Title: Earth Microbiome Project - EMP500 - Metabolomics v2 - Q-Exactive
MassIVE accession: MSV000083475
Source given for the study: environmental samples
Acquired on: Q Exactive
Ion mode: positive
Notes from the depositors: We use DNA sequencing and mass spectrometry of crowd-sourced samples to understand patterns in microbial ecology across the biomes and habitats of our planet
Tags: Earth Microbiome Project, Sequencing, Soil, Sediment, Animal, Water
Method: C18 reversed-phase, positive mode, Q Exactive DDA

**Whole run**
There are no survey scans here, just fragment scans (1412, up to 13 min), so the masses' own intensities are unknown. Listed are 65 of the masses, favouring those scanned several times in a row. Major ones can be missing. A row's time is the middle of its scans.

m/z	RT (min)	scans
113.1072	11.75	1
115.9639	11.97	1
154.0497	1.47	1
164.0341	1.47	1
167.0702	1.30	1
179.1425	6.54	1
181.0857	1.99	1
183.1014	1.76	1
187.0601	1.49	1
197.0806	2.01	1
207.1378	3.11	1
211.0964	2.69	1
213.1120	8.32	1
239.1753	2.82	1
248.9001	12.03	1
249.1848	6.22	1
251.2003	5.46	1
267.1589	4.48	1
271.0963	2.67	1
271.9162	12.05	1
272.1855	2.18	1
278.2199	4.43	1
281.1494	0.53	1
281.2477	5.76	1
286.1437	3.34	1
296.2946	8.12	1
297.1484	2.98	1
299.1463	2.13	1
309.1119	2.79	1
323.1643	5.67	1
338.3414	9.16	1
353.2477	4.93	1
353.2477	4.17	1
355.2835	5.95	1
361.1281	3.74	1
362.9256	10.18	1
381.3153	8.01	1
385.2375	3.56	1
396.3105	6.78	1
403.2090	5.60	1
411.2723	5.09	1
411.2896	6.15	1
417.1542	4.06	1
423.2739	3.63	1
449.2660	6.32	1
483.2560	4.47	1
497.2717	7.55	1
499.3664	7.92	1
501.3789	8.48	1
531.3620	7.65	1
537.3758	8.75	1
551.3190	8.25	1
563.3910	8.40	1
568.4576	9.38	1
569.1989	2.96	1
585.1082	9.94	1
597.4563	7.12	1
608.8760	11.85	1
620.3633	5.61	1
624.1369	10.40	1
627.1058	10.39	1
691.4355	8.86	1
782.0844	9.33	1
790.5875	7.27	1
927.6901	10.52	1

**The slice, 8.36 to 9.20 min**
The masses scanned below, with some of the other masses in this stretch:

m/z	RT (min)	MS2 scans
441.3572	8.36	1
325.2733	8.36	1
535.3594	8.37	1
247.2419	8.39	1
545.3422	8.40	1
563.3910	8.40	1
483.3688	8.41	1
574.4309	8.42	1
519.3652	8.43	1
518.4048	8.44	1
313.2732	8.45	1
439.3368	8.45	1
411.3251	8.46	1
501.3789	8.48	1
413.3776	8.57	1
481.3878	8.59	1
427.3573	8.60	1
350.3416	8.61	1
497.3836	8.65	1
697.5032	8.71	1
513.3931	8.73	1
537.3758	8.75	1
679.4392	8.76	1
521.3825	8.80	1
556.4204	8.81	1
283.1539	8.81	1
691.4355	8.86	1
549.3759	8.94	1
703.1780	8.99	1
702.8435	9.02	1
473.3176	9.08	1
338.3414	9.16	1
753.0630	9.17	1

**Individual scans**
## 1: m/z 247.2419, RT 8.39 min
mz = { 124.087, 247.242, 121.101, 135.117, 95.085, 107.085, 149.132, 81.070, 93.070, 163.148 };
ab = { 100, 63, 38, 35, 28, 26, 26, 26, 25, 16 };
Composition C18H31+; not identified further. (p = 1.00).
Chance of each structure: octadeca-7,9,12-trien-6-ol, CCCCCC=CCC=CC=CC(O)CCCCC as [M+H-H2O]+ 0.16 | octadeca-9,12,15-trien-8-ol, CCC=CCC=CCC=CC(O)CCCCCCC as [M+H-H2O]+ 0.08 | octadeca-3,6,9,12-tetraene, CCC=CCC=CCC=CCC=CCCCCC as [M+H]+ 0.06 | not listed 0.70
Assigned peaks: 81.070: C6H9+ | 93.070: C7H9+ | 95.085: C7H11+ | 107.085: C8H11+ | 135.117: C10H15+ | 149.132: C11H17+ (C7H14 lost) | 163.148: C12H19+ (C6H12 lost) | 247.242: precursor

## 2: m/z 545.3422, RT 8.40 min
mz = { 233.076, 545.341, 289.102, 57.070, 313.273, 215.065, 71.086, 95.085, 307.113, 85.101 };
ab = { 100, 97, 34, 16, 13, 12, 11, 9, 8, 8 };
Small ions: 95.085 C7H11+, 85.101 C6H13+, 71.086 C5H11+, 57.070 C4H9+. Ranked ion formulas (unconfirmed): C29H54O5PS+, score 0.08.

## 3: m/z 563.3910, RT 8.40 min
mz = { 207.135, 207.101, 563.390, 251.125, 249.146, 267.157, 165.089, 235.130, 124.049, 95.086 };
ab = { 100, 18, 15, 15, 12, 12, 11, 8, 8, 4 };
Not annotated.

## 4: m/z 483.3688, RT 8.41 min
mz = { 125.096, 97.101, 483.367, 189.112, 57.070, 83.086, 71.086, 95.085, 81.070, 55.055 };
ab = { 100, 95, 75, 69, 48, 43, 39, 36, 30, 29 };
Ranked ion formulas (unconfirmed): C28H51O6+, score 0.56. Top candidate: [M+H]+ of C28H50O6. Assuming C28H51O6+: peaks explained: 189.112 C9H17O4+, 125.096 C8H13O+, 97.101 C7H13+, 95.085 C7H11+, 83.086 C6H11+, 81.070 C6H9+, 71.086 C5H11+, 57.070 C4H9+, 55.055 C4H7+.

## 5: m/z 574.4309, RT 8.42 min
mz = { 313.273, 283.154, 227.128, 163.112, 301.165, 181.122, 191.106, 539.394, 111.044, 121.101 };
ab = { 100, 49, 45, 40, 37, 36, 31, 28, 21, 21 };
Ion formula probably C31H60NO8+.
Assigned peaks: 111.044: C6H7O2+ | 163.112: C11H15O+ | 181.122: C11H17O2+ | 191.106: C12H15O2+ | 227.128: C12H19O4+ | 283.154: C15H23O5+ | 301.165: C15H25O6+ | 313.273: C19H37O3+ | 539.394: C31H55O7+ (H2O + NH3 lost)

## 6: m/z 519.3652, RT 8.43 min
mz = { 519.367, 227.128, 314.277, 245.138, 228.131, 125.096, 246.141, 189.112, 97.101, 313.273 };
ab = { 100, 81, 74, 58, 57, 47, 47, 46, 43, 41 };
Small ions: 125.096 C8H13O+, 97.101 C7H13+.

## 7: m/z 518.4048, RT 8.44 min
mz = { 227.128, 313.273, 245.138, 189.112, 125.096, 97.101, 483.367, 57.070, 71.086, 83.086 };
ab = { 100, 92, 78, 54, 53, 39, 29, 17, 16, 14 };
Ion formula probably C28H56NO7+.
Assigned peaks: 57.070: C4H9+ | 71.086: C5H11+ | 83.086: C6H11+ | 97.101: C7H13+ | 125.096: C8H13O+ | 189.112: C9H17O4+ | 227.128: C12H19O4+ | 245.138: C12H21O5+ | 313.273: C19H37O3+ | 483.367: C28H51O6+ (H2O + NH3 lost)

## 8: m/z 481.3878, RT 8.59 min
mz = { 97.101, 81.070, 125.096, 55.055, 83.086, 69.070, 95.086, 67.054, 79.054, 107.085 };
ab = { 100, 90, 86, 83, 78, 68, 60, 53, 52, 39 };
Composition C29H53O5+; not identified further. (p = 0.93). Likely class: Glycerolipids.
Assigned peaks: 55.055: C4H7+ | 67.054: C5H7+ | 69.070: C5H9+ | 79.054: C6H7+ | 81.070: C6H9+ | 83.086: C6H11+ | 95.086: C7H11+ | 97.101: C7H13+ | 107.085: C8H11+ | 125.096: C8H13O+

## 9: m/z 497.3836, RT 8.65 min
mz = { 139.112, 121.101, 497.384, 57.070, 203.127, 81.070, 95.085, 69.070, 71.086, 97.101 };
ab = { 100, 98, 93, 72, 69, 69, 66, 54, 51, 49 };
Formula only (level 4): C29H52O6, [M+H]+.
Assigned peaks: 57.070: C4H9+ | 69.070: C5H9+ | 71.086: C5H11+ | 81.070: C6H9+ | 95.085: C7H11+ | 97.101: C7H13+ | 139.112: C9H15O+ | 203.127: C10H19O4+ | 497.384: precursor

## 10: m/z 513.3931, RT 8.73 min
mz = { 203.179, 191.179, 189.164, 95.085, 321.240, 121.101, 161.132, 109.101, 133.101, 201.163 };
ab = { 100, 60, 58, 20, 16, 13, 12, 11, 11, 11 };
Composition C33H53O4+; not identified further. (p = 1.00). Likely class: Prenol lipids.
Assigned peaks: 95.085: C7H11+ | 109.101: C8H13+ | 161.132: C12H17+ | 189.164: C14H21+ | 191.179: C14H23+ | 201.163: C15H21+ | 203.179: C15H23+

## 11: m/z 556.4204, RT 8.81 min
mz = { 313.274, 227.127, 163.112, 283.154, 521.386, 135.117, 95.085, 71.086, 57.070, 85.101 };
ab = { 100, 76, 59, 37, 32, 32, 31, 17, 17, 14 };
Likely formula C31H54O7 ([M+NH4]+, ion C31H58NO7+). (p = 0.99). Likely class: Glycerolipids.
Assigned peaks: 57.070: C4H9+ | 71.086: C5H11+ | 85.101: C6H13+ | 95.085: C7H11+ | 135.117: C10H15+ | 163.112: C11H15O+ | 227.127: C12H19O4+ | 283.154: C15H23O5+ | 313.274: C19H37O3+

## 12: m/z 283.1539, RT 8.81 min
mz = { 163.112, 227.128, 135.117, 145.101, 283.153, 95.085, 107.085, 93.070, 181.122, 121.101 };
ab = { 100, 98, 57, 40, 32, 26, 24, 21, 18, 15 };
Likely formula C15H22O5 ([M+H]+, ion C15H23O5+). (p = 0.79).
Assigned peaks: 93.070: C7H9+ | 95.085: C7H11+ | 107.085: C8H11+ | 135.117: C10H15+ | 145.101: C11H13+ | 163.112: C11H15O+ | 181.122: C11H17O2+ | 227.128: C12H19O4+ (C3H4O lost) | 283.153: precursor

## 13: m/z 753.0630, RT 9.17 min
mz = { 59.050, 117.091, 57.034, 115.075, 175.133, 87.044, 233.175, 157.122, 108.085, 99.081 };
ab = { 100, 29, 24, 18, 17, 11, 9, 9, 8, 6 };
Small ions: 157.122 C9H17O2+, 117.091 C6H13O2+, 115.075 C6H11O2+, 99.081 C6H11O+, 87.044 C4H7O2+, 59.050 C3H7O+, 57.034 C3H5O+.

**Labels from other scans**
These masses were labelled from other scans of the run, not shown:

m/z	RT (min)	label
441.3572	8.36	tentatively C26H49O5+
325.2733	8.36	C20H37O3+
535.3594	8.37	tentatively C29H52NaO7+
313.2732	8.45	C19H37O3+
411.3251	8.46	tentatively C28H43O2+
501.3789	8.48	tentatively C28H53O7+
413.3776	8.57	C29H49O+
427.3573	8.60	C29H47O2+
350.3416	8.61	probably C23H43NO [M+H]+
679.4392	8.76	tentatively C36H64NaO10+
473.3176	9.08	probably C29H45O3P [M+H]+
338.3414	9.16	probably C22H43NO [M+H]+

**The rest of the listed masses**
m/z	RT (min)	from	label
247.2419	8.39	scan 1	C18H31+
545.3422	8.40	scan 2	unlabelled
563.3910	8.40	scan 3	unlabelled
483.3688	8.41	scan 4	unlabelled
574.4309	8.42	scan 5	tentatively C31H60NO8+
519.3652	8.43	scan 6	unlabelled
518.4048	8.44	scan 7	tentatively C28H56NO7+
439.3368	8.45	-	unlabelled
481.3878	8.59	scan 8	C29H53O5+
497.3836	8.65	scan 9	probably C29H52O6 [M+H]+
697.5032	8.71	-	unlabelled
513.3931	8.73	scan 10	C33H53O4+
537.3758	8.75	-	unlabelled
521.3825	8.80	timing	probably [M+H-H2O]+ of the molecule that gives 556.4204 (C31H54O7)
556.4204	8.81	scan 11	probably C31H54O7 [M+NH4]+
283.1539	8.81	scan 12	probably C15H22O5 [M+H]+
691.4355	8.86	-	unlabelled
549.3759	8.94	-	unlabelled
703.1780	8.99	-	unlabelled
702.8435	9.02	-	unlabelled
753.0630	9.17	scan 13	unlabelled

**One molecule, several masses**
- At 8.81 min, 2 masses probably come from one molecule, C31H54O7: 556.4204 [M+NH4]+ and 521.3825 [M+H-H2O]+.